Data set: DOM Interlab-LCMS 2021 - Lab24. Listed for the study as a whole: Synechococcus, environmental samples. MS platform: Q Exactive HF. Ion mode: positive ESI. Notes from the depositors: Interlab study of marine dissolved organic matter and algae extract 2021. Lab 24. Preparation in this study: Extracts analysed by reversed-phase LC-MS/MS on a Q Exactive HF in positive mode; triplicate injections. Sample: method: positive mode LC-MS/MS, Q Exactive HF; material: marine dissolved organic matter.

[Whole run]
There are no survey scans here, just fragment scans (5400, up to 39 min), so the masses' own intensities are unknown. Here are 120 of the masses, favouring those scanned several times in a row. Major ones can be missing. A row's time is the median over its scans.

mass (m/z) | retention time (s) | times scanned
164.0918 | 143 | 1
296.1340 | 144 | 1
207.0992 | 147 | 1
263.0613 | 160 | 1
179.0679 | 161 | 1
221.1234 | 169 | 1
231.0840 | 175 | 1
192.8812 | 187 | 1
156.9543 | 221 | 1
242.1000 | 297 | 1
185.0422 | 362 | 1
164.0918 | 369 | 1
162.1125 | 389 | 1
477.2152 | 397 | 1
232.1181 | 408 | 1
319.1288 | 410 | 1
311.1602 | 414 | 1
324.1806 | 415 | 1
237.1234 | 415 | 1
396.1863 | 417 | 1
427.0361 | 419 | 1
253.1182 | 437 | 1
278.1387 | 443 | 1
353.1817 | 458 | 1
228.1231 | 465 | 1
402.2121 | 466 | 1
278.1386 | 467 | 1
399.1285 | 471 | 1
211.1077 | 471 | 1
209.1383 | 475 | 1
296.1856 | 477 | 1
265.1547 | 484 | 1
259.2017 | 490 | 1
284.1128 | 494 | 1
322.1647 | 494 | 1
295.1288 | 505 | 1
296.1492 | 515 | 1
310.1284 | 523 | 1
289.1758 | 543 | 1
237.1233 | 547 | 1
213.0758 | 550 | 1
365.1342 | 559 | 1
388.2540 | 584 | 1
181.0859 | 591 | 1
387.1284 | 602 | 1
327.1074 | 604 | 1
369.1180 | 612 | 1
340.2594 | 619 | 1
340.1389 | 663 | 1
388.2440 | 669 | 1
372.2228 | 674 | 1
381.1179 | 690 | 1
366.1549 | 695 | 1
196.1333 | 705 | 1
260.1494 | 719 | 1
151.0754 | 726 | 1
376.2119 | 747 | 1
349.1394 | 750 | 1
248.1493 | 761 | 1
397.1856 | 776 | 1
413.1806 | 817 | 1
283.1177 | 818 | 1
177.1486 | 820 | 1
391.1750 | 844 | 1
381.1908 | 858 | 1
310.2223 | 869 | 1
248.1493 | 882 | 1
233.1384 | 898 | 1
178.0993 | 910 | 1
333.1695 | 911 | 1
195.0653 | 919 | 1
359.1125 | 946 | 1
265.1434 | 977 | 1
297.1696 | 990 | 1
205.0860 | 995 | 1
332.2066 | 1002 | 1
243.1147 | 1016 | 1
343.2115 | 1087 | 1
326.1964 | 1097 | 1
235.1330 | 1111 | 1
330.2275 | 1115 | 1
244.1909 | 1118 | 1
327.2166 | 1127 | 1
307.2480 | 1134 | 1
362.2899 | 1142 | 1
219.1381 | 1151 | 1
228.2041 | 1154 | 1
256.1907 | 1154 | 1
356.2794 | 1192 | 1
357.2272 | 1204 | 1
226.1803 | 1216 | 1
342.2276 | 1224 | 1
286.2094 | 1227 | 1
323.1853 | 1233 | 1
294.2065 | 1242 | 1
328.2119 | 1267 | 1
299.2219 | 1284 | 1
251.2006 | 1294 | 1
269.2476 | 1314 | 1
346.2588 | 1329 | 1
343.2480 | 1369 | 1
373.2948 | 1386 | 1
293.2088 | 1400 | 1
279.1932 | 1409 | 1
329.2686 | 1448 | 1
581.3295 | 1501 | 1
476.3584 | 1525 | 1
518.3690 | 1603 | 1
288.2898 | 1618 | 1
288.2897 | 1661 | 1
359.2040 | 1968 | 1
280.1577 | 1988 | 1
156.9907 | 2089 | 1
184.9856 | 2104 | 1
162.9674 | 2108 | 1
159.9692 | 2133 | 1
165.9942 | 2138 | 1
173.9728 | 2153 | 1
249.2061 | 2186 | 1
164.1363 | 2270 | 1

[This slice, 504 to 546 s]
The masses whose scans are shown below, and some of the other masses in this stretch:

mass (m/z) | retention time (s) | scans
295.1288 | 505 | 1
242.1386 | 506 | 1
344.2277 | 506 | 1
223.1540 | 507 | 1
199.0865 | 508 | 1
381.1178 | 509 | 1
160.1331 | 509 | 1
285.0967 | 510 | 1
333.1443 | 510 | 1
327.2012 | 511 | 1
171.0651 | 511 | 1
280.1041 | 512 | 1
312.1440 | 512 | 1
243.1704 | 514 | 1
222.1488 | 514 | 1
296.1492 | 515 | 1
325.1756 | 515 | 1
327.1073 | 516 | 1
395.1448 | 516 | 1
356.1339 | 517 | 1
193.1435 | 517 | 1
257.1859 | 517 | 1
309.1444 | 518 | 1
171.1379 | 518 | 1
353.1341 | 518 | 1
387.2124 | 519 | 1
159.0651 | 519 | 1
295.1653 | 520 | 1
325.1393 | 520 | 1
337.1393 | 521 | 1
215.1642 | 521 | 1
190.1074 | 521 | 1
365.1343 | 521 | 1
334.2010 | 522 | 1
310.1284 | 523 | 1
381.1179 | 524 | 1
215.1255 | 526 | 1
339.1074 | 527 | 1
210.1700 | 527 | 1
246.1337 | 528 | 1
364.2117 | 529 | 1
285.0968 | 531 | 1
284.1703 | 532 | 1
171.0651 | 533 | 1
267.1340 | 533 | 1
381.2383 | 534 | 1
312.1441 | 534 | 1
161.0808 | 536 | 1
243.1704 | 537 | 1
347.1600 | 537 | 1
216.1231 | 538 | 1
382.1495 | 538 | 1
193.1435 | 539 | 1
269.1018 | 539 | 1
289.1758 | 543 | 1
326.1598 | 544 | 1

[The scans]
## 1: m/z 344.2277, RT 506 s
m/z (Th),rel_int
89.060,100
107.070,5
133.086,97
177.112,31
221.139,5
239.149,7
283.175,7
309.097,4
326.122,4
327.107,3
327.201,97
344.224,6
C14H30O8, seen as [M+NH4]+; assigned to heptaethylene glycol, OCCOCCOCCOCCOCCOCCOCCO. Likely class: Organooxygen compounds.
Chance of each structure for C14H30O8 [M+NH4]+:
- heptaethylene glycol, OCCOCCOCCOCCOCCOCCOCCO: 94%
- something else: 6%
Fragment ions:
- 327.201: C14H31O8+ (NH3 lost)
- 283.175: C12H27O7+ (C2H7NO lost)
- 239.149: C10H23O6+
- 177.112: C8H17O4+
- 133.086: C6H13O3+
- 107.070: C4H11O3+
- 89.060: C4H9O2+

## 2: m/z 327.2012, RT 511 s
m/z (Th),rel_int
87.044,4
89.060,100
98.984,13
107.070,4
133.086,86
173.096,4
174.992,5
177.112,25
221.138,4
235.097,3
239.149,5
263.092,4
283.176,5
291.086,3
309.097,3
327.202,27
Appears at about the same time as scan 1, and together they fit one molecule, C14H30O8, as [M+NH4]+ there and [M+H]+ here. Tentatively heptaethylene glycol, OCCOCCOCCOCCOCCOCCOCCO or a related isomer (C14H30O8, [M+H]+).
Chance of each structure for C14H30O8 [M+H]+:
- heptaethylene glycol, OCCOCCOCCOCCOCCOCCOCCO: 14%
- something else: 86%
Fragment ions:
- 327.202: C14H31O8+ precursor
- 283.176: C12H27O7+ (C2H4O lost)
- 239.149: C10H23O6+ (C4H8O2 lost)
- 177.112: C8H17O4+
- 133.086: C6H13O3+
- 89.060: C4H9O2+

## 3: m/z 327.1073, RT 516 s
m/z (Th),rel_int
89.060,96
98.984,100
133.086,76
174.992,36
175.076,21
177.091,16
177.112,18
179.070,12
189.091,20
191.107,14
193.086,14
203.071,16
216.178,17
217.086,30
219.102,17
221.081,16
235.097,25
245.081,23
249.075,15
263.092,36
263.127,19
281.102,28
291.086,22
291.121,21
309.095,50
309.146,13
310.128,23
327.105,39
Likely formula C15H18O8 ([M+H]+, ion C15H19O8+).
Fragment ions:
- 327.105: C15H19O8+ precursor
- 291.086: C15H15O6+ (2 H2O lost)
- 281.102: C14H17O6+ (CH2O2 lost)
- 263.092: C14H15O5+ (CH2O2 + H2O lost)
- 249.075: C13H13O5+ (C2H6O3 lost)
- 245.081: C14H13O4+
- 235.097: C13H15O4+ (C2H4O4 lost)
- 221.081: C12H13O4+
- 219.102: C13H15O3+
- 217.086: C13H13O3+
- 203.071: C12H11O3+
- 193.086: C11H13O3+
- 191.107: C12H15O2+
- 189.091: C12H13O2+
- 179.070: C10H11O3+
- 177.091: C11H13O2+
- 175.076: C11H11O2+
- 133.086: C6H13O3+
- 89.060: C4H9O2+

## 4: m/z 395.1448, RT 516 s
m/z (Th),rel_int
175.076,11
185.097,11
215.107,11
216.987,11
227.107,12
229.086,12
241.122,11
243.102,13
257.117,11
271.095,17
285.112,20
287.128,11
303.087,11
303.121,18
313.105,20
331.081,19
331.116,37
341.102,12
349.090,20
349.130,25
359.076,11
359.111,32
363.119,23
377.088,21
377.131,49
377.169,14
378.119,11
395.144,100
Precursor loses NH3 to 378.119, CH4O to 363.119.

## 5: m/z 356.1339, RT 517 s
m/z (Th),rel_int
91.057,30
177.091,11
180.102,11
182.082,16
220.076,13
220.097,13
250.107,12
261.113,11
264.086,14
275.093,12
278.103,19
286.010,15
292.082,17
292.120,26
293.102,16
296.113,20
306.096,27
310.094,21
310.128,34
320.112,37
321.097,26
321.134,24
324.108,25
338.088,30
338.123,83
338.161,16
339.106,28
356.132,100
Likely formula C16H21NO8 ([M+H]+, ion C16H22NO8+).
Fragment ions:
- 356.132: C16H22NO8+ precursor
- 338.123: C16H20NO7+ (H2O lost)
- 324.108: C15H18NO7+ (CH4O lost)
- 321.097: C16H17O7+ (H2O + NH3 lost)
- 320.112: C16H18NO6+ (2 H2O lost)
- 296.113: C14H18NO6+ (C2H4O2 lost)
- 293.102: C15H17O6+ (CH5NO2 lost)
- 292.082: C14H14NO6+
- 278.103: C14H16NO5+ (C2H6O3 lost)
- 275.093: C15H15O5+
- 264.086: C13H14NO5+ (C3H8O3 lost)
- 261.113: C15H17O4+ (CH5NO4 lost)
- 250.107: C13H16NO4+
- 220.097: C12H14NO3+
- 220.076: C15H10NO+
- 182.082: C9H12NO3+
- 180.102: C10H14NO2+
- 177.091: C11H13O2+

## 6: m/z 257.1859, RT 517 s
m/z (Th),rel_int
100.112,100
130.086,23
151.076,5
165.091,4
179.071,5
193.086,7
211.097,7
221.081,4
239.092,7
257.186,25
Likely formula C13H24N2O3 ([M+H]+, ion C13H25N2O3+). Likely class: Carboxylic acids and derivatives.
Chance of each structure for C13H24N2O3 [M+H]+:
- CCC(C)C(NC)C(=O)N1CCCC1C(=O)OC (in silico): 12%
- something else: 88%
Fragment ions:
- 257.186: C13H25N2O3+ precursor
- 130.086: C6H12NO2+
- 100.112: C6H14N+

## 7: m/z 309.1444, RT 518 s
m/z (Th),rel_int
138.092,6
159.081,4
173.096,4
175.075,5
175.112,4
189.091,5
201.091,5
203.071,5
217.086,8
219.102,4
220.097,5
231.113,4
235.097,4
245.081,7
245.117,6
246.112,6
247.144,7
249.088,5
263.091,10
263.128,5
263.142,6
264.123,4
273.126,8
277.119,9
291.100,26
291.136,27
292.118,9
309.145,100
Ion formula C15H21N2O5+; adduct and structure open.
Fragment ions:
- 309.145: C15H21N2O5+ precursor
- 292.118: C15H18NO5+ (NH3 lost)
- 277.119: C14H17N2O4+ (CH4O lost)
- 264.123: C14H18NO4+ (CH3NO lost)
- 263.091: C14H15O5+ (CH6N2 lost)
- 249.088: C12H13N2O4+ (C3H8O lost)
- 247.144: C14H19N2O2+ (CH2O3 lost)
- 246.112: C14H16NO3+ (CH5NO2 lost)
- 245.081: C14H13O4+
- 235.097: C13H15O4+ (C2H6N2O lost)
- 231.113: C13H15N2O2+ (C2H6O3 lost)
- 220.097: C12H14NO3+ (C3H7NO2 lost)
- 219.102: C13H15O3+ (C2H6N2O2 lost)
- 217.086: C13H13O3+ (C2H8N2O2 lost)
- 203.071: C12H11O3+
- 201.091: C13H13O2+
- 189.091: C12H13O2+
- 175.112: C12H15O+
- 175.075: C11H11O2+
- 173.096: C12H13O+
- 159.081: C11H11O+
- 138.092: C8H12NO+

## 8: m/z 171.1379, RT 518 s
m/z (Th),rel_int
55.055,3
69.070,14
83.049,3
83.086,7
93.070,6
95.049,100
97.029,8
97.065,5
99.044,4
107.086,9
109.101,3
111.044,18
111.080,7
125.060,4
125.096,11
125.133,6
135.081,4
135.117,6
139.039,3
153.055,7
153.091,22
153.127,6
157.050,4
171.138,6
Likely formula C10H18O2 ([M+H]+, ion C10H19O2+). Much of the strong signal is not assigned to this ion.

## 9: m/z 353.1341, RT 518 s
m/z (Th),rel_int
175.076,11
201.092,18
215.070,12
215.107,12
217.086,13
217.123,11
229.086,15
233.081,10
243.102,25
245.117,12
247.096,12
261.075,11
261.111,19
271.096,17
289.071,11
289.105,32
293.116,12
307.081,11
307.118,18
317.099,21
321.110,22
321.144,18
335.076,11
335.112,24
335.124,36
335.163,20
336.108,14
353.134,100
Ion formula probably C16H21N2O7+. This spectrum alone may not be enough to confirm it.
Fragment ions:
- 353.134: C16H21N2O7+ precursor
- 336.108: C16H18NO7+ (NH3 lost)
- 335.124: C16H19N2O6+ (H2O lost)
- 307.081: C15H15O7+ (CH6N2 lost)
- 289.071: C15H13O6+
- 261.075: C14H13O5+ (C2H8N2O2 lost)
- 247.096: C14H15O4+
- 245.117: C15H17O3+
- 243.102: C15H15O3+
- 233.081: C13H13O4+
- 229.086: C14H13O3+
- 217.123: C14H17O2+
- 217.086: C13H13O3+
- 215.107: C14H15O2+
- 215.070: C13H11O3+
- 201.092: C13H13O2+
- 175.076: C11H11O2+

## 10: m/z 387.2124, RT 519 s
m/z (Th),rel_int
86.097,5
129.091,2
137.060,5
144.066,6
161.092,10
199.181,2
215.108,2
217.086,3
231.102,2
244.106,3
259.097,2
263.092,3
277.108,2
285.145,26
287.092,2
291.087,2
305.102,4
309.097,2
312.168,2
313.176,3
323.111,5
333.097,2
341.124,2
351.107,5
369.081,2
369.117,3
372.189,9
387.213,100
Tentative formulas, best first: C18H31N2O7+, score 0.16. By mass alone: 161.092 C6H13N2O3+, 144.066 C6H10NO3+, 137.060 C8H9O2+, 129.091 C7H13O2+, 86.097 C5H12N+.

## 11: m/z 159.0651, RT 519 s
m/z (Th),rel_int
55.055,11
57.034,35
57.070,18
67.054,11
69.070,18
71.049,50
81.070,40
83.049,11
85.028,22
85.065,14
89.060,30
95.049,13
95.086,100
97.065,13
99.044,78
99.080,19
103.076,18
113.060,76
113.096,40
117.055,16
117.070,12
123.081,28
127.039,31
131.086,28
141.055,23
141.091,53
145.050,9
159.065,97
Ion formula C7H11O4+; adduct and structure open.
Fragment ions:
- 159.065: C7H11O4+ precursor
- 145.050: C6H9O4+ (CH2 lost)
- 141.055: C7H9O3+ (H2O lost)
- 127.039: C6H7O3+ (CH4O lost)
- 117.055: C5H9O3+ (C2H2O lost)
- 113.060: C6H9O2+ (CH2O2 lost)
- 103.076: C5H11O2+ (C2O2 lost)
- 99.044: C5H7O2+ (C2H4O2 lost)
- 97.065: C6H9O+ (CH2O3 lost)
- 95.049: C6H7O+ (CH2O2 + H2O lost)
- 89.060: C4H9O2+ (C3H2O2 lost)
- 85.065: C5H9O+ (C2H2O3 lost)
- 85.028: C4H5O2+ (C3H6O2 lost)
- 83.049: C5H7O+ (C2H4O3 lost)
- 81.070: C6H9+ (CH2O4 lost)
- 71.049: C4H7O+ (C3H4O3 lost)
- 69.070: C5H9+ (C2H2O4 lost)
- 67.054: C5H7+ (C2H4O4 lost)
- 57.070: C4H9+
- 57.034: C3H5O+
- 55.055: C4H7+

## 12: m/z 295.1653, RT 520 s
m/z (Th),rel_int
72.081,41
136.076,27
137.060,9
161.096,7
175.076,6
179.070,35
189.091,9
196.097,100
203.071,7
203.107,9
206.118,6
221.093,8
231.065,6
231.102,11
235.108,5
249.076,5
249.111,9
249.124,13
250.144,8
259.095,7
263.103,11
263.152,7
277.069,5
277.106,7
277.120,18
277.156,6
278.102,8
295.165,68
Tentatively COC(=O)C(Cc1ccc(O)cc1)NC(=O)C(N)C(C)C or a related isomer (C15H22N2O4, [M+H]+). Likely class: Carboxylic acids and derivatives.
Fragment ions:
- 295.165: C15H23N2O4+ precursor
- 250.144: C14H20NO3+ (CH3NO lost)
- 249.124: C13H17N2O3+ (C2H6O lost)
- 235.108: C12H15N2O3+ (C3H8O lost)
- 231.102: C14H15O3+
- 221.093: C11H13N2O3+ (C4H10O lost)
- 206.118: C12H16NO2+ (C3H7NO2 lost)
- 203.107: C13H15O2+ (C2H8N2O2 lost)
- 203.071: C12H11O3+
- 196.097: C10H14NO3+ (C5H9NO lost)
- 189.091: C12H13O2+
- 179.070: C10H11O3+
- 175.076: C11H11O2+
- 161.096: C11H13O+
- 137.060: C8H9O2+
- 136.076: C8H10NO+
- 72.081: C4H10N+

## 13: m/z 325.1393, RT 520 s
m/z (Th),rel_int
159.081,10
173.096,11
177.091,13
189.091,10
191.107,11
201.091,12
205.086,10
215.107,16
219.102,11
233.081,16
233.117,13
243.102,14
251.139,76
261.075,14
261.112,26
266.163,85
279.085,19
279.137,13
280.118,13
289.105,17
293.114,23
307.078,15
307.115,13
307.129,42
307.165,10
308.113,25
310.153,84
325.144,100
Ion formula C15H21N2O6+; adduct and structure open.
Fragment ions:
- 325.144: C15H21N2O6+ precursor
- 308.113: C15H18NO6+ (NH3 lost)
- 307.129: C15H19N2O5+ (H2O lost)
- 293.114: C14H17N2O5+ (CH4O lost)
- 280.118: C14H18NO5+ (CH3NO lost)
- 261.075: C14H13O5+
- 251.139: C13H19N2O3+ (C2H2O3 lost)
- 233.117: C14H17O3+ (CH4N2O3 lost)
- 233.081: C13H13O4+ (C2H8N2O2 lost)
- 219.102: C13H15O3+
- 215.107: C14H15O2+
- 205.086: C12H13O3+
- 201.091: C13H13O2+
- 191.107: C12H15O2+
- 189.091: C12H13O2+
- 177.091: C11H13O2+
- 173.096: C12H13O+
- 159.081: C11H11O+

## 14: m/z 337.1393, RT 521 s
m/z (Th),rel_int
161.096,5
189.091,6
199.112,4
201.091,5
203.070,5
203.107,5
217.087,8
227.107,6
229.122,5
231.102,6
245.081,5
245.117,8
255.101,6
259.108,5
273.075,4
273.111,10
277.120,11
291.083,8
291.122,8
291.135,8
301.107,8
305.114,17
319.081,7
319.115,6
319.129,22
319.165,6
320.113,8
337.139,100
Ion formula probably C16H21N2O6+. This scan alone may not settle the call.
Fragment ions:
- 337.139: C16H21N2O6+ precursor
- 320.113: C16H18NO6+ (NH3 lost)
- 319.129: C16H19N2O5+ (H2O lost)
- 305.114: C15H17N2O5+ (CH4O lost)
- 291.135: C15H19N2O4+ (CH2O2 lost)
- 273.075: C15H13O5+
- 259.108: C14H15N2O3+ (C2H6O3 lost)
- 245.117: C15H17O3+ (CH4N2O3 lost)
- 245.081: C14H13O4+ (C2H8N2O2 lost)
- 231.102: C14H15O3+
- 229.122: C15H17O2+
- 227.107: C15H15O2+
- 217.087: C13H13O3+
- 203.107: C13H15O2+
- 203.070: C12H11O3+
- 201.091: C13H13O2+
- 199.112: C14H15O+
- 189.091: C12H13O2+
- 161.096: C11H13O+

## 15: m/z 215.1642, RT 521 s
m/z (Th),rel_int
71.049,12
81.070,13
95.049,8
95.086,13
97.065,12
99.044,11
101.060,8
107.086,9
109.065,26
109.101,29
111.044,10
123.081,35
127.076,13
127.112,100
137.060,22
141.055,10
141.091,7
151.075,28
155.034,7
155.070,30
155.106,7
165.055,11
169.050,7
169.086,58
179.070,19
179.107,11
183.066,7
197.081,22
Likely formula C12H22O3 ([M+H]+, ion C12H23O3+).
Fragment ions:
- 155.106: C9H15O2+ (C3H8O lost)
- 141.091: C8H13O2+ (C4H10O lost)
- 127.112: C8H15O+ (C4H8O2 lost)
- 127.076: C7H11O2+ (C5H12O lost)
- 111.044: C6H7O2+
- 109.101: C8H13+
- 109.065: C7H9O+
- 107.086: C8H11+
- 101.060: C5H9O2+
- 99.044: C5H7O2+
- 97.065: C6H9O+
- 95.086: C7H11+
- 95.049: C6H7O+
- 81.070: C6H9+
- 71.049: C4H7O+

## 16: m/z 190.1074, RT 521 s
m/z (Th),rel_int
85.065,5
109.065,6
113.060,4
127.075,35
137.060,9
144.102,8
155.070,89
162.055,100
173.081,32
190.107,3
Likely formula C8H12O4 ([M+NH4]+, ion C8H16NO4+).
Fragment ions:
- 190.107: C8H16NO4+ precursor
- 173.081: C8H13O4+ (NH3 lost)
- 155.070: C8H11O3+ (H2O + NH3 lost)
- 137.060: C8H9O2+ (2 H2O + NH3 lost)
- 127.075: C7H11O2+ (CH5NO2 lost)
- 109.065: C7H9O+
- 85.065: C5H9O+

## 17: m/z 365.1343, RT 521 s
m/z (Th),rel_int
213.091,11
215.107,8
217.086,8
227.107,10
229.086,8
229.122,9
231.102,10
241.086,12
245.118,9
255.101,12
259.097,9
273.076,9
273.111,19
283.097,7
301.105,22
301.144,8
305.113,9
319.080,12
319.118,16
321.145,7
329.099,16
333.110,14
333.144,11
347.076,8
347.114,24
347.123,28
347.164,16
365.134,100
Ion formula probably C17H21N2O7+.
Fragment ions:
- 365.134: C17H21N2O7+ precursor
- 347.123: C17H19N2O6+ (H2O lost)
- 321.145: C16H21N2O5+ (CO2 lost)
- 305.113: C15H17N2O5+ (C2H4O2 lost)
- 273.076: C15H13O5+ (C2H8N2O2 lost)
- 259.097: C15H15O4+
- 255.101: C16H15O3+
- 245.118: C15H17O3+
- 241.086: C15H13O3+
- 231.102: C14H15O3+
- 229.122: C15H17O2+
- 229.086: C14H13O3+
- 227.107: C15H15O2+
- 217.086: C13H13O3+
- 215.107: C14H15O2+
- 213.091: C14H13O2+

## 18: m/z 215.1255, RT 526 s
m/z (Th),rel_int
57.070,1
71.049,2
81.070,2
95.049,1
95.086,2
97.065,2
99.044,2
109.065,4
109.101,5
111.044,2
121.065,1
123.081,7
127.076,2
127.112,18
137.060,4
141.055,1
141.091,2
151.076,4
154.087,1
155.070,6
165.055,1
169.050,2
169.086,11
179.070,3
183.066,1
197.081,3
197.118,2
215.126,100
Likely formula C9H20O4 ([M+Na]+, ion C9H20NaO4+). Likely class: Organooxygen compounds. Another ion of the same compound would help confirm this.
Fragment ions:
- 215.126: C9H20NaO4+ precursor
- 141.091: C8H13O2+
- 127.112: C8H15O+
- 127.076: C7H11O2+
- 123.081: C8H11O+
- 109.101: C8H13+
- 109.065: C7H9O+
- 99.044: C5H7O2+
- 97.065: C6H9O+
- 95.086: C7H11+
- 95.049: C6H7O+
- 81.070: C6H9+
- 71.049: C4H7O+
- 57.070: C4H9+

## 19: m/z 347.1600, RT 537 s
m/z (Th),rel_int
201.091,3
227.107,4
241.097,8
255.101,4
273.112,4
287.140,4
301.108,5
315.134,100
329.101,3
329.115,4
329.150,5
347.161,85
Likely formula C18H22N2O5 ([M+H]+, ion C18H23N2O5+).
Fragment ions:
- 347.161: C18H23N2O5+ precursor
- 329.150: C18H21N2O4+ (H2O lost)
- 315.134: C17H19N2O4+ (CH4O lost)
- 301.108: C17H17O5+ (CH6N2 lost)
- 287.140: C16H19N2O3+ (C2H4O2 lost)
- 255.101: C16H15O3+ (C2H8N2O2 lost)
- 241.097: C14H13N2O2+
- 227.107: C15H15O2+

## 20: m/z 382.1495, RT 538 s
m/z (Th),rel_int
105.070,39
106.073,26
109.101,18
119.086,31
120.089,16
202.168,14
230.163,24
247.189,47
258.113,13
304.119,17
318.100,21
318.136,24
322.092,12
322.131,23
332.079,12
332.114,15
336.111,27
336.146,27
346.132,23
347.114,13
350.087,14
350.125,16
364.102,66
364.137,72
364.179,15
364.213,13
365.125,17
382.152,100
Ion formula probably C18H24NO8+.

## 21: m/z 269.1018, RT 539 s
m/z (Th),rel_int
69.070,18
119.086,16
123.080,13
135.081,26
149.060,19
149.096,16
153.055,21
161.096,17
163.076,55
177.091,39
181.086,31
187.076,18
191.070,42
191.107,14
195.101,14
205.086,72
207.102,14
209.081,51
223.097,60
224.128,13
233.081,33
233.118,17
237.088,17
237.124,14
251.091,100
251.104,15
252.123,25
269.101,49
Likely formula C13H16O6 ([M+H]+, ion C13H17O6+).
Fragment ions:
- 269.101: C13H17O6+ precursor
- 251.091: C13H15O5+ (H2O lost)
- 233.081: C13H13O4+ (2 H2O lost)
- 223.097: C12H15O4+ (CH2O2 lost)
- 209.081: C11H13O4+ (C2H4O2 lost)
- 207.102: C12H15O3+ (CH2O3 lost)
- 205.086: C12H13O3+ (CH2O2 + H2O lost)
- 195.101: C11H15O3+ (C2H2O3 lost)
- 191.107: C12H15O2+ (CH2O4 lost)
- 191.070: C11H11O3+ (C2H6O3 lost)
- 187.076: C12H11O2+
- 181.086: C10H13O3+ (C3H4O3 lost)
- 177.091: C11H13O2+ (C2H4O4 lost)
- 163.076: C10H11O2+
- 161.096: C11H13O+
- 153.055: C8H9O3+
- 149.096: C10H13O+
- 149.060: C9H9O2+
- 135.081: C9H11O+
- 123.080: C8H11O+
- 119.086: C9H11+
- 69.070: C5H9+

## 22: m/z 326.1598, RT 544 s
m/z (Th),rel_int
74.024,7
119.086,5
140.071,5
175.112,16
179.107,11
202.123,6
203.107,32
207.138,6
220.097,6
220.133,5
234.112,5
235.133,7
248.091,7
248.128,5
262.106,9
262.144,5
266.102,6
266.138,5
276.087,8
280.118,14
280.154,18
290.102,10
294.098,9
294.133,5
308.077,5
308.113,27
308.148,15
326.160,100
Likely formula C16H23NO6 ([M+H]+, ion C16H24NO6+).
Fragment ions:
- 326.160: C16H24NO6+ precursor
- 294.133: C15H20NO5+ (CH4O lost)
- 280.154: C15H22NO4+ (CH2O2 lost)
- 280.118: C14H18NO5+ (C2H6O lost)
- 266.138: C14H20NO4+ (C2H4O2 lost)
- 266.102: C13H16NO5+ (C3H8O lost)
- 262.144: C15H20NO3+ (CH2O2 + H2O lost)
- 248.128: C14H18NO3+ (C2H6O3 lost)
- 248.091: C13H14NO4+
- 235.133: C14H19O3+ (C2H5NO3 lost)
- 234.112: C13H16NO3+ (C3H8O3 lost)
- 220.133: C13H18NO2+
- 220.097: C12H14NO3+
- 207.138: C13H19O2+
- 203.107: C13H15O2+
- 202.123: C13H16NO+
- 179.107: C11H15O2+
- 175.112: C12H15O+
- 140.071: C7H10NO2+
- 119.086: C9H11+
- 74.024: C2H4NO2+

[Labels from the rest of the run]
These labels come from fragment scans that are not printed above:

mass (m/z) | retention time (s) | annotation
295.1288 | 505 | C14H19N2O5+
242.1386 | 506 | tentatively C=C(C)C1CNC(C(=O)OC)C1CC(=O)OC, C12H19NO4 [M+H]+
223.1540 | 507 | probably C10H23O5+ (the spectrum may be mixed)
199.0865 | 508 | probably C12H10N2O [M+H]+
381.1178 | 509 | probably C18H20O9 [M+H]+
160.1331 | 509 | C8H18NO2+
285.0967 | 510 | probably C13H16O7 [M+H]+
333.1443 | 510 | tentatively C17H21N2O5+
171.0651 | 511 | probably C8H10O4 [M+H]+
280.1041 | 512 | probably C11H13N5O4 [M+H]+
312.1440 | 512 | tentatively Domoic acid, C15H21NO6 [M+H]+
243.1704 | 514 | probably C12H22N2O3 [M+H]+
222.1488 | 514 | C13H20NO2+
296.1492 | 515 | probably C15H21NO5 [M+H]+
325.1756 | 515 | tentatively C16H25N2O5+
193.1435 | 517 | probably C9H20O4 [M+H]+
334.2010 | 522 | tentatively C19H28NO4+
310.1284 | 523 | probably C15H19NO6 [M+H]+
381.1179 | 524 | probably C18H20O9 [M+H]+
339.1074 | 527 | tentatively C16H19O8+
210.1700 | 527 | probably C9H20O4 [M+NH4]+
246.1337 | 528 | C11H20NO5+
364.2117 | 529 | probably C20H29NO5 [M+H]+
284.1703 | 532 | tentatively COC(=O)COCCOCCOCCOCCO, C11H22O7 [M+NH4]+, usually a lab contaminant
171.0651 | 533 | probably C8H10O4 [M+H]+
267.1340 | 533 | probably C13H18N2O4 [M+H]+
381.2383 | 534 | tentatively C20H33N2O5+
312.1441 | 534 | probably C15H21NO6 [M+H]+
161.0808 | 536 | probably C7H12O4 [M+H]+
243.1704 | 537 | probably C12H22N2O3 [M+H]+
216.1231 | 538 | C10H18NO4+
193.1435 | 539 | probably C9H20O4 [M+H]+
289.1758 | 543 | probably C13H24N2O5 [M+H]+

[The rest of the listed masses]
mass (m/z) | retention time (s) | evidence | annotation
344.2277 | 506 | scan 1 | heptaethylene glycol, C14H30O8 [M+NH4]+, usually a lab contaminant
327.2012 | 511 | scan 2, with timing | probably [M+H]+ of the molecule that gives 344.2277 (heptaethylene glycol), usually a lab contaminant
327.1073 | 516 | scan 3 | probably C15H18O8 [M+H]+
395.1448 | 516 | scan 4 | unassigned
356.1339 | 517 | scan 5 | probably C16H21NO8 [M+H]+
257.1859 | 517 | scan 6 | probably C13H24N2O3 [M+H]+
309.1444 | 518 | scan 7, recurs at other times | C15H21N2O5+ (perhaps background, or a peak's tail)
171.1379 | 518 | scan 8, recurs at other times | probably C10H18O2 [M+H]+ (the spectrum may be mixed) (perhaps background, or a peak's tail)
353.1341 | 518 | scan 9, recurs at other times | tentatively C16H21N2O7+ (perhaps background, or a peak's tail)
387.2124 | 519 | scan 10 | unassigned
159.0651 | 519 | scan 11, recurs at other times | C7H11O4+ (perhaps background, or a peak's tail)
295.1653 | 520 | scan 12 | tentatively COC(=O)C(Cc1ccc(O)cc1)NC(=O)C(N)C(C)C or an isomer, C15H22N2O4 [M+H]+
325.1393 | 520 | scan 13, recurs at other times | C15H21N2O6+ (perhaps background, or a peak's tail)
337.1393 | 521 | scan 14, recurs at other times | tentatively C16H21N2O6+ (perhaps background, or a peak's tail)
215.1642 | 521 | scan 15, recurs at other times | probably C12H22O3 [M+H]+ (perhaps background, or a peak's tail)
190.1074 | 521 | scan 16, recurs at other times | probably C8H12O4 [M+NH4]+ (perhaps background, or a peak's tail)
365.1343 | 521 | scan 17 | tentatively C17H21N2O7+
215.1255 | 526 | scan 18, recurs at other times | probably C9H20O4 [M+Na]+ (perhaps background, or a peak's tail)
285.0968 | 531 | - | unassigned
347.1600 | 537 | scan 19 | probably C18H22N2O5 [M+H]+
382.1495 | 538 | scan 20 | tentatively C18H24NO8+
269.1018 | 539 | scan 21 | probably C13H16O6 [M+H]+
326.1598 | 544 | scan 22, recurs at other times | probably C16H23NO6 [M+H]+ (perhaps background, or a peak's tail)

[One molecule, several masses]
- At 506 s, 2 masses probably come from one molecule, heptaethylene glycol (C14H30O8), usually a lab contaminant: 344.2277 [M+NH4]+ and 327.2012 [M+H]+.